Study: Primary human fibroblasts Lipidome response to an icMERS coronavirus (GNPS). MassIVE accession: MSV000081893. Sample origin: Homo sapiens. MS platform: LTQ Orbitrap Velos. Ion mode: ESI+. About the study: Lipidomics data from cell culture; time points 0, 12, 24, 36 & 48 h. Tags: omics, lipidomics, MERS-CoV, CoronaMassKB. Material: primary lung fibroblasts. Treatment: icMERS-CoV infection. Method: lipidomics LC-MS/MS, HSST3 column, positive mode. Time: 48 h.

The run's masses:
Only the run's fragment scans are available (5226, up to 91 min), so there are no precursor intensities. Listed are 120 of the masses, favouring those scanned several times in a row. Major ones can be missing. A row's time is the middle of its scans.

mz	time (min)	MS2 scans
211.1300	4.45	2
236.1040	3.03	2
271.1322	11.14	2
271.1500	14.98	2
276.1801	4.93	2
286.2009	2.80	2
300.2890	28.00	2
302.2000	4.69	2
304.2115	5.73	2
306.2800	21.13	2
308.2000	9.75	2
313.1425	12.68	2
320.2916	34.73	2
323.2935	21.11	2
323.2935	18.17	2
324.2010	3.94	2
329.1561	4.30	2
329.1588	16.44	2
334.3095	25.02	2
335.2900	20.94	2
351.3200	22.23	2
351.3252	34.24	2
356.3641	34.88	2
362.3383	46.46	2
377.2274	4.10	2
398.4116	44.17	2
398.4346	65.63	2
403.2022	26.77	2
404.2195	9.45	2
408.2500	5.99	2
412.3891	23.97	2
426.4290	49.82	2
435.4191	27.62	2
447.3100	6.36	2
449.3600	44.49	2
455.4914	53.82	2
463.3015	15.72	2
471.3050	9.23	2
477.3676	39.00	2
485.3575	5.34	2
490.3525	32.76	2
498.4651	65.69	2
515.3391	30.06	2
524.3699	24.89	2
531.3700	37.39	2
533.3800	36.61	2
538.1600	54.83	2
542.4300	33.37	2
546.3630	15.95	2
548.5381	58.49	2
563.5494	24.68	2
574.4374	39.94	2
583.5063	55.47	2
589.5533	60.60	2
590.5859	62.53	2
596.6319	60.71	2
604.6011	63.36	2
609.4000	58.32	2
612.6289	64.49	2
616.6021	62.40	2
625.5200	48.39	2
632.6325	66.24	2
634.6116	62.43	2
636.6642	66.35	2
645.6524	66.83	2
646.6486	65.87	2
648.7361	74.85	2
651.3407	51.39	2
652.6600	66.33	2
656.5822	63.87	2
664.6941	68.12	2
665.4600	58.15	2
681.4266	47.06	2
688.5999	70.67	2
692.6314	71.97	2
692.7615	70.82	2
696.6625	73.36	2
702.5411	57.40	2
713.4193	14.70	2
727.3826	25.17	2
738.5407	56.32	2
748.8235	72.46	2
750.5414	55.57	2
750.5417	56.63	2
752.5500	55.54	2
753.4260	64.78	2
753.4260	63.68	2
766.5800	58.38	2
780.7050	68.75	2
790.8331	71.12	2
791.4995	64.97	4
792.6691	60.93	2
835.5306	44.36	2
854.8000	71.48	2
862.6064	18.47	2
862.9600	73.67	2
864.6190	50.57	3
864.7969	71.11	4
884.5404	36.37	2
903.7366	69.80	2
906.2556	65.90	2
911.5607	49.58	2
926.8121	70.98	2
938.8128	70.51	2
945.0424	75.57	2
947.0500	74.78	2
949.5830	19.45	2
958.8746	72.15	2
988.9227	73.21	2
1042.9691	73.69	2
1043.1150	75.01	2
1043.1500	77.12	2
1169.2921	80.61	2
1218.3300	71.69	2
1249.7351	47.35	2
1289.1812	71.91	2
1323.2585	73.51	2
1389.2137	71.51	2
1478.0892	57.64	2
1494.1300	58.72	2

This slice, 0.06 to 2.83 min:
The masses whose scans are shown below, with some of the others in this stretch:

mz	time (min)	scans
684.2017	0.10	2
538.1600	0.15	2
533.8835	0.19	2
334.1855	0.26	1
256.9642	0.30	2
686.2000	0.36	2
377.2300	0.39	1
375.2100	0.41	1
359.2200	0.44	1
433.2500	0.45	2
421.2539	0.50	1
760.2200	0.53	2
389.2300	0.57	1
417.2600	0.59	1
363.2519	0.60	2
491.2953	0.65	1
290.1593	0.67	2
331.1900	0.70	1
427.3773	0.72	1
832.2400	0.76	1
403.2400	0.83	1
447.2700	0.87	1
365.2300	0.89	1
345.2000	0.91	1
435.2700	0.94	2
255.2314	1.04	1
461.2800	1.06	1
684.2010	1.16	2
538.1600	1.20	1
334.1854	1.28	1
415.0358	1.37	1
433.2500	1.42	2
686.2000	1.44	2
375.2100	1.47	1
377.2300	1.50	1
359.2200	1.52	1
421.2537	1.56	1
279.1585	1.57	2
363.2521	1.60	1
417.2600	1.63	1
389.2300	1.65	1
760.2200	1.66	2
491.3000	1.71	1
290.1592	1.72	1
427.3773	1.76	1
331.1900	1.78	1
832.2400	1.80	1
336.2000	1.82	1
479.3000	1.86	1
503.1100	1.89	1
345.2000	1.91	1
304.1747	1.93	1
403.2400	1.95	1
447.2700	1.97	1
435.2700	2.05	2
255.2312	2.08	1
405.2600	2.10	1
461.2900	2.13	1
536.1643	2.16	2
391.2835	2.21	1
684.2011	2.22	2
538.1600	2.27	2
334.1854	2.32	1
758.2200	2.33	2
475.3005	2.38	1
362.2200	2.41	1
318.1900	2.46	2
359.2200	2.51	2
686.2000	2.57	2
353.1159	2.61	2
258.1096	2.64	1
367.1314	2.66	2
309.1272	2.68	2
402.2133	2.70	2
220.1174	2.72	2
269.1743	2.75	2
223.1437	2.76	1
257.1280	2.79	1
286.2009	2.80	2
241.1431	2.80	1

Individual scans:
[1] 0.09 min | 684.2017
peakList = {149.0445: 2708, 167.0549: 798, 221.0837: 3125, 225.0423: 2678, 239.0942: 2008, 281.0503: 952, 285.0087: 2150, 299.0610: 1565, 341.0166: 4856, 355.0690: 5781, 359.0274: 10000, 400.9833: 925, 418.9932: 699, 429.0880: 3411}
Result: Likely siloxane background ion. Confidence 0.95.

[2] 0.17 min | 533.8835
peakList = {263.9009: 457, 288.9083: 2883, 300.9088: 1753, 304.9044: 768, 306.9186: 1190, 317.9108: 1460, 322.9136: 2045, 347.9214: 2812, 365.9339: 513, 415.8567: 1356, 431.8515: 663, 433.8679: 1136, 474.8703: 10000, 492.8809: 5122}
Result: Likely inorganic or metal-containing ion. Confidence 0.80.

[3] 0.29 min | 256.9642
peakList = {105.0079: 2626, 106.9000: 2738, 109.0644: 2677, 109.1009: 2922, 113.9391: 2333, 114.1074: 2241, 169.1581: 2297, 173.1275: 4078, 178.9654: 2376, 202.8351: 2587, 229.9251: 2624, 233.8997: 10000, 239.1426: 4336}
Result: Likely inorganic or metal-containing ion. A better scan would help confirm this. Confidence 0.76.

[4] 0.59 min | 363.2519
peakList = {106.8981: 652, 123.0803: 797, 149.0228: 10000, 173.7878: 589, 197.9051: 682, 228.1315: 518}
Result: Tentatively Diheptyl phthalate, CCCCCCCOC(=O)c1ccccc1C(=O)OCCCCCCC or a related isomer (C22H34O4, [M+H]+). Confidence 0.69. Class: Benzene and substituted derivatives.
Fragment ions: 149.0228 C8H5O3+; 123.0803 C8H11O+
Candidates for C22H34O4 [M+H]+, with the chance of each: Diheptyl phthalate, CCCCCCCOC(=O)c1ccccc1C(=O)OCCCCCCC: 0.35; Diisoheptyl phthalate, CC(C)CCCCOC(=O)c1ccccc1C(=O)OCCCCC(C)C: 0.05; none of these: 0.60

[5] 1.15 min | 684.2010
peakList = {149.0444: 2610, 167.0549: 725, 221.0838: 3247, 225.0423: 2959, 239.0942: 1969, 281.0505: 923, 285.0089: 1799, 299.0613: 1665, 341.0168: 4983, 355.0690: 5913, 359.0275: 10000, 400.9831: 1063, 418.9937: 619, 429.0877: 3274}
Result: Likely siloxane background ion. Confidence 0.95.

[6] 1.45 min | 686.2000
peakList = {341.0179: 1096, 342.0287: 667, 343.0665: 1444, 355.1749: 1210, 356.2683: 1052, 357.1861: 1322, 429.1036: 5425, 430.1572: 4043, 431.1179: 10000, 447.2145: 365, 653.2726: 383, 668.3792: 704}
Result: Likely siloxane background ion. A better scan would help confirm this. Confidence 0.93.

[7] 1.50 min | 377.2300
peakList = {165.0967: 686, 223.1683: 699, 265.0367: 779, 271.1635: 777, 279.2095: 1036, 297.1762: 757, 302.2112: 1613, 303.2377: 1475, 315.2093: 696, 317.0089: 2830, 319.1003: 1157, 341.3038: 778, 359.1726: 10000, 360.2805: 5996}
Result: Tentative composition C20H34NaO5+. A better scan would help confirm this. Some main peaks are unassigned, so the spectrum may be mixed.

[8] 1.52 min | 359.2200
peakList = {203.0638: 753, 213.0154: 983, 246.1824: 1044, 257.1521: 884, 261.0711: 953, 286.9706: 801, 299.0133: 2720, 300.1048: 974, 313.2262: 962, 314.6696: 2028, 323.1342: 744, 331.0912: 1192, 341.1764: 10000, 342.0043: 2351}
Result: Ion formula C22H31O4+; adduct and structure open. A better scan would help confirm this. Some main peaks are unassigned, so the spectrum may be mixed.

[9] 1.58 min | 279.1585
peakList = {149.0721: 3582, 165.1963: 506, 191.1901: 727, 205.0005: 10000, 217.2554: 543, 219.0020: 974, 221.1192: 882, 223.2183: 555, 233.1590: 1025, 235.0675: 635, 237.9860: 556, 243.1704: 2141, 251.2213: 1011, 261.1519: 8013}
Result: Tentative composition C16H23O4+. Some main peaks are unassigned, so the spectrum may be mixed.

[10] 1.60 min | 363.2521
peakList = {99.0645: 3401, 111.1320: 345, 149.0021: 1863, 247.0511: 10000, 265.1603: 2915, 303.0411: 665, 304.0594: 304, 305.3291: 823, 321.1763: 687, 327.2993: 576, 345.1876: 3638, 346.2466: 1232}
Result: Ion formula C22H35O4+; adduct and structure open. A better scan would help confirm this. Some main peaks are unassigned, so the spectrum may be mixed.

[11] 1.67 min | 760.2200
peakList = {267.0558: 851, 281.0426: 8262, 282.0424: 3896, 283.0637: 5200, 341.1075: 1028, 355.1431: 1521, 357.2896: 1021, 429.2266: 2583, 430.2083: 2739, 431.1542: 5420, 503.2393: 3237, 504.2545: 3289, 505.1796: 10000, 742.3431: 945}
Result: Likely siloxane background ion. A better scan would help confirm this. Confidence 0.93.

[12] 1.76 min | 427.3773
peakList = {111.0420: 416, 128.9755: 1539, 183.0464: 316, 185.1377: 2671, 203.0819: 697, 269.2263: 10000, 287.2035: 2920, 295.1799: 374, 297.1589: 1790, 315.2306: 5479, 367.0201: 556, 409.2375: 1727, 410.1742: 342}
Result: Tentative composition C26H51O4+. A better scan would help confirm this. Some main peaks are unassigned, so the spectrum may be mixed.

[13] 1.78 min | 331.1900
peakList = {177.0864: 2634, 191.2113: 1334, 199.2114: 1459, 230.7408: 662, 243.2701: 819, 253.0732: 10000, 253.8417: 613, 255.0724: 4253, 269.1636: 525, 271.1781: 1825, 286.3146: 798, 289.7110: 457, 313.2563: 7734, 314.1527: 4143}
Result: Tentative composition C20H27O4+. A better scan would help confirm this. Some main peaks are unassigned, so the spectrum may be mixed.

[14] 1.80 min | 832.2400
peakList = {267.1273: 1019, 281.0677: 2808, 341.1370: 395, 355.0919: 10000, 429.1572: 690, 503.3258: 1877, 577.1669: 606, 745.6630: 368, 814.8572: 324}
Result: Likely siloxane background ion. A better scan would help confirm this. Confidence 0.93.

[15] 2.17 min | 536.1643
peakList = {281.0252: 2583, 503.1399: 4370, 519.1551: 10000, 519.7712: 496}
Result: Likely siloxane background ion. A better scan would help confirm this. Confidence 0.93.

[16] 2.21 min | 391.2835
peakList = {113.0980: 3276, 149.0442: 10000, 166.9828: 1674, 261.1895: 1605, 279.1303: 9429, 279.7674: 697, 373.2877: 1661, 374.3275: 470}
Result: Tentative composition C24H39O4+. A better scan would help confirm this. Some main peaks are unassigned, so the spectrum may be mixed.

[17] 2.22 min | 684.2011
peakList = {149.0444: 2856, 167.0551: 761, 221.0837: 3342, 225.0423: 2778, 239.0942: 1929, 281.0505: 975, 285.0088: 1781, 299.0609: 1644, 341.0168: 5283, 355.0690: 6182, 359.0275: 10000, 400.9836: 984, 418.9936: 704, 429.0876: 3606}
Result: Likely siloxane background ion. Confidence 0.95.

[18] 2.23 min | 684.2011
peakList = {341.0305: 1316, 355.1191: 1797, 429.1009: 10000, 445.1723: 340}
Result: Likely siloxane background ion. A better scan would help confirm this. Confidence 0.93.

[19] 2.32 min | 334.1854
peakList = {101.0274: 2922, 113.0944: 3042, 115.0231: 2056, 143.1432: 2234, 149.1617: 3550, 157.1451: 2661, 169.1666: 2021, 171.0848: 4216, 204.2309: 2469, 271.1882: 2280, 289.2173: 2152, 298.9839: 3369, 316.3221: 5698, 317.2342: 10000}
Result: By mass alone: 143.1432 C9H19O+.

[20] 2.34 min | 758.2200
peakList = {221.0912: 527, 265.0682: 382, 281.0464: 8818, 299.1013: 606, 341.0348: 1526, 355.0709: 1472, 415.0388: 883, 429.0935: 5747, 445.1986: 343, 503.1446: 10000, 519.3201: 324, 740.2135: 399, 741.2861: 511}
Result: Likely siloxane background ion. A better scan would help confirm this. Confidence 0.93.

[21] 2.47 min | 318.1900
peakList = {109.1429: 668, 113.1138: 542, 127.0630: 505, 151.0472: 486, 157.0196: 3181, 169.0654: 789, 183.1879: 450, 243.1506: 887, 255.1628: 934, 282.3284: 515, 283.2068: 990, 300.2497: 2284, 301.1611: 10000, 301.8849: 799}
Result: Ion formula C15H28NO6+; adduct and structure open. A better scan would help confirm this.

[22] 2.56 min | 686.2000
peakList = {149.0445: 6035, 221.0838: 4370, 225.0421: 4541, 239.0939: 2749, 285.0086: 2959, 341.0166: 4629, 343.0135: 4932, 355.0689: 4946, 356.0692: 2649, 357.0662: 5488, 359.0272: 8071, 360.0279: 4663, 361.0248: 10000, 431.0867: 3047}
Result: Likely siloxane background ion. Confidence 0.95.

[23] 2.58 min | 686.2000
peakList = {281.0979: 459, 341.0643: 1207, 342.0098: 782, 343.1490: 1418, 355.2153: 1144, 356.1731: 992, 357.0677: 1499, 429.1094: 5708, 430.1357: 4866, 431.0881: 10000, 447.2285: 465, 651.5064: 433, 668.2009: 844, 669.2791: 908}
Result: Likely siloxane background ion. A better scan would help confirm this. Confidence 0.93.

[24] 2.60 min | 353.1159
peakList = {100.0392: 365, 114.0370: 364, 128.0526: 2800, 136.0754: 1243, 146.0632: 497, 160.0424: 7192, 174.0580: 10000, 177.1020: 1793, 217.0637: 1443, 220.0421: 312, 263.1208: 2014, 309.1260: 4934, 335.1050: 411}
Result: [M+H]+ of C16H20N2O5S; best candidate, uncertain: Benzylpenicilloic acid, CC1(C)SC(C(NC(=O)Cc2ccccc2)C(=O)O)NC1C(=O)O. Confidence 0.69. Class: Carboxylic acids and derivatives.
Fragment ions: 335.1050 C16H19N2O4S+ (loss of H2O); 309.1260 C15H21N2O3S+ (loss of CO2); 263.1208 C14H19N2OS+ (loss of C2H2O4); 217.0637 C8H13N2O3S+; 177.1020 C10H13N2O+; 174.0580 C7H12NO2S+; 160.0424 C6H10NO2S+; 146.0632 C6H12NOS+; 136.0754 C8H10NO+; 128.0526 C6H10NS+
Candidates for C16H20N2O5S [M+H]+, with the chance of each: Benzylpenicilloic acid, CC1(C)SC(C(NC(=O)Cc2ccccc2)C(=O)O)NC1C(=O)O: 0.69; CC1(C)C(C(=O)O)N2C(=O)C(NC(=O)Cc3ccccc3)C2[SH]1O: 0.07; none of these: 0.24

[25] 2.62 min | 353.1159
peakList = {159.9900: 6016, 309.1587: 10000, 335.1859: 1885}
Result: Ion formula C16H21N2O5S+; adduct and structure open. A better scan would help confirm this. Some main peaks are unassigned, so the spectrum may be mixed.

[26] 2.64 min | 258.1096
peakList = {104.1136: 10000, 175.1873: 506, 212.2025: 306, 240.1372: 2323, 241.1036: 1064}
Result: Tentative composition C8H21NO6P+. A better scan would help confirm this. Some main peaks are unassigned, so the spectrum may be mixed.

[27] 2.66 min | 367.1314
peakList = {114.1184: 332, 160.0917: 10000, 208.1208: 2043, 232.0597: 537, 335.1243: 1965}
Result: [M+H]+ of C17H22N2O5S; best candidate, uncertain: COC(=O)C(NC(=O)Cc1ccccc1)C1NC(C(=O)O)C(C)(C)S1. A better scan would help confirm this. Confidence 0.67.
Fragment ions: 232.0597 C12H10NO4+; 208.1208 C11H16N2O2+•
Candidates for C17H22N2O5S [M+H]+, with the chance of each: COC(=O)C(NC(=O)Cc1ccccc1)C1NC(C(=O)O)C(C)(C)S1: 0.67; none of these: 0.33

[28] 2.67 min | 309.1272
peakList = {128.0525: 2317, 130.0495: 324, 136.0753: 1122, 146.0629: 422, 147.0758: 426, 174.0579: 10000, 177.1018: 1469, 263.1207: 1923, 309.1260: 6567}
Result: Likely benzylpenilloic acid, CC1(C)SC(CNC(=O)Cc2ccccc2)NC1C(=O)O (C15H20N2O3S, [M+H]+). Confidence 0.78. Class: Carboxylic acids and derivatives.
Fragment ions: 309.1260 C15H21N2O3S+ (precursor); 263.1207 C14H19N2OS+ (loss of CH2O2); 177.1018 C10H13N2O+; 174.0579 C7H12NO2S+; 147.0758 C5H11N2O3+; 146.0629 C6H12NOS+; 136.0753 C8H10NO+; 128.0525 C6H10NS+
Candidates for C15H20N2O3S [M+H]+, with the chance of each: benzylpenilloic acid, CC1(C)SC(CNC(=O)Cc2ccccc2)NC1C(=O)O: 0.78; none of these: 0.22

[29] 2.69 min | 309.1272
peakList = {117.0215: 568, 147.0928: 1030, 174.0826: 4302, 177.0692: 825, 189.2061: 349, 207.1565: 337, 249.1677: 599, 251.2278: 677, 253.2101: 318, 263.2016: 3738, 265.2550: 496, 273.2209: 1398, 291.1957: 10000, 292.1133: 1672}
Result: Ion formula C15H21N2O3S+; adduct and structure open. A better scan would help confirm this. Some main peaks are unassigned, so the spectrum may be mixed.

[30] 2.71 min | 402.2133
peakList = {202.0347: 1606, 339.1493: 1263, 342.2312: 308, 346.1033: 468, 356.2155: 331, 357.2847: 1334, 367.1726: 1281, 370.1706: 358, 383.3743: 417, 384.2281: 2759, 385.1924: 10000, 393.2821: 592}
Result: Ion formula C19H32NO8+; adduct and structure open. A better scan would help confirm this.

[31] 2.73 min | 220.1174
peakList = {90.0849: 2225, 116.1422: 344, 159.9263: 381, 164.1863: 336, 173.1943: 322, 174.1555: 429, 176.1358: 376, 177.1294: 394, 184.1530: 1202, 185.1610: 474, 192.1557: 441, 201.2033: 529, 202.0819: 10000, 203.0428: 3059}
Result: Tentative composition C9H18NO5+. A better scan would help confirm this.

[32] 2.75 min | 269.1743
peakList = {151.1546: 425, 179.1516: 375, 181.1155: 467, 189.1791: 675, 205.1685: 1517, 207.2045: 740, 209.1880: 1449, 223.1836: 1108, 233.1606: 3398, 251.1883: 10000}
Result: Ion formula C15H25O4+; adduct and structure open. A better scan would help confirm this. Some main peaks are unassigned, so the spectrum may be mixed.

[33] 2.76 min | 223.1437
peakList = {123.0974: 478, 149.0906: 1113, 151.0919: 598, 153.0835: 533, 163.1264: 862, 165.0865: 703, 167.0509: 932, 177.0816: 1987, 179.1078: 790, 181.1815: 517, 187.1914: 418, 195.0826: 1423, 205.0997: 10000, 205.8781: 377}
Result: Tentative composition C12H19N2O2+. A better scan would help confirm this. Some main peaks are unassigned, so the spectrum may be mixed.

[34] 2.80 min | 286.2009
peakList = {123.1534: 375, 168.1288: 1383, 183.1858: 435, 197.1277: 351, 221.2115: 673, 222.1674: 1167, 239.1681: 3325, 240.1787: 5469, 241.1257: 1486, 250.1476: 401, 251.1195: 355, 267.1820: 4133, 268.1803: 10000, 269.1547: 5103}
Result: Tentative composition C15H28NO4+. A better scan would help confirm this. Some main peaks are unassigned, so the spectrum may be mixed.

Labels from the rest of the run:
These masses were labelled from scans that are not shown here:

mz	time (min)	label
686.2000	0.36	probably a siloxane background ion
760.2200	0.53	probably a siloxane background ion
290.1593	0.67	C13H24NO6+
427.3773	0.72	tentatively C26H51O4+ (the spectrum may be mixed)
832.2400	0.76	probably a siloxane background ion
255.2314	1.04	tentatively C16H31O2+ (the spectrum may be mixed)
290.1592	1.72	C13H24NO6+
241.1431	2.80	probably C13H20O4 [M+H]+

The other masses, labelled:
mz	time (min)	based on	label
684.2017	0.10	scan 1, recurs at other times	probably a siloxane background ion (perhaps background, or a peak's tail)
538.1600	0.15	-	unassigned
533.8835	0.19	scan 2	probably an inorganic or metal-containing ion
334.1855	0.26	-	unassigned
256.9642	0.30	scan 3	probably an inorganic or metal-containing ion
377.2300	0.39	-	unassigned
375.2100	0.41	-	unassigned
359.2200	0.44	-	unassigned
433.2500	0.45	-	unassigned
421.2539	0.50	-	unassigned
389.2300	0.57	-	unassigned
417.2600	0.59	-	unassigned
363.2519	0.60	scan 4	tentatively Diheptyl phthalate or an isomer, C22H34O4 [M+H]+, usually a lab contaminant
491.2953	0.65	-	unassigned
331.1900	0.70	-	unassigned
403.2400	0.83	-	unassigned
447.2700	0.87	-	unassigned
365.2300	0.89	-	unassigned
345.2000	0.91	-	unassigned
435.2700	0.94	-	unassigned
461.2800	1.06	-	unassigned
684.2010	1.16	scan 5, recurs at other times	probably a siloxane background ion (perhaps background, or a peak's tail)
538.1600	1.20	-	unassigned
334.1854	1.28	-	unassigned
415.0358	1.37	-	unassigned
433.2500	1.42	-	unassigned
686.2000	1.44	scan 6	probably a siloxane background ion
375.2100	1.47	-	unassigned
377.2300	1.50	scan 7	tentatively C20H34NaO5+ (the spectrum may be mixed)
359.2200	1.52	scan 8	probably C22H31O4+ (the spectrum may be mixed)
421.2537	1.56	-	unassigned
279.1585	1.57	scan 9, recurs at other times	tentatively C16H23O4+ (the spectrum may be mixed) (perhaps background, or a peak's tail)
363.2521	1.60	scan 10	probably C22H35O4+ (the spectrum may be mixed)
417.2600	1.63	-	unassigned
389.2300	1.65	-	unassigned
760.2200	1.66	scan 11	probably a siloxane background ion
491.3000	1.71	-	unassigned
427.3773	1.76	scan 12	tentatively C26H51O4+ (the spectrum may be mixed)
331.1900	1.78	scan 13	tentatively C20H27O4+ (the spectrum may be mixed)
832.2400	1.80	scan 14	probably a siloxane background ion
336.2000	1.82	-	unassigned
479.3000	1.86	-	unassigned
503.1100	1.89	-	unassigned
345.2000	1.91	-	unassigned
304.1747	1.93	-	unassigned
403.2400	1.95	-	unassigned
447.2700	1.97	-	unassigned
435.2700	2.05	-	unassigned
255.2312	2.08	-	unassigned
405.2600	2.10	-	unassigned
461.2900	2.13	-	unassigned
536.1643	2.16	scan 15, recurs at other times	probably a siloxane background ion (perhaps background, or a peak's tail)
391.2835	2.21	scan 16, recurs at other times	tentatively C24H39O4+ (the spectrum may be mixed) (perhaps background, or a peak's tail)
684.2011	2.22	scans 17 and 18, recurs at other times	probably a siloxane background ion (perhaps background, or a peak's tail)
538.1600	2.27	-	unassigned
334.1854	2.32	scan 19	unassigned
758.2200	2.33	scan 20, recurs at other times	probably a siloxane background ion (perhaps background, or a peak's tail)
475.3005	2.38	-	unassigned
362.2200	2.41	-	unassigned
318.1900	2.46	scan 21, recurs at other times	probably C15H28NO6+ (perhaps background, or a peak's tail)
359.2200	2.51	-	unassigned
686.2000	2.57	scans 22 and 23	probably a siloxane background ion
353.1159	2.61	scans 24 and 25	tentatively Benzylpenicilloic acid, C16H20N2O5S [M+H]+
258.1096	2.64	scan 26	tentatively C8H21NO6P+ (the spectrum may be mixed)
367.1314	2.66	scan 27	tentatively COC(=O)C(NC(=O)Cc1ccccc1)C1NC(C(=O)O)C(C)(C)S1, C17H22N2O5S [M+H]+
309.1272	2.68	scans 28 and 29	likely benzylpenilloic acid, C15H20N2O3S [M+H]+
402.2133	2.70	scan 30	probably C19H32NO8+
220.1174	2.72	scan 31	tentatively C9H18NO5+
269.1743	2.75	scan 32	probably C15H25O4+ (the spectrum may be mixed)
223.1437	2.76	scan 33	tentatively C12H19N2O2+ (the spectrum may be mixed)
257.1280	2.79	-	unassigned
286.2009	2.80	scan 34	tentatively C15H28NO4+ (the spectrum may be mixed)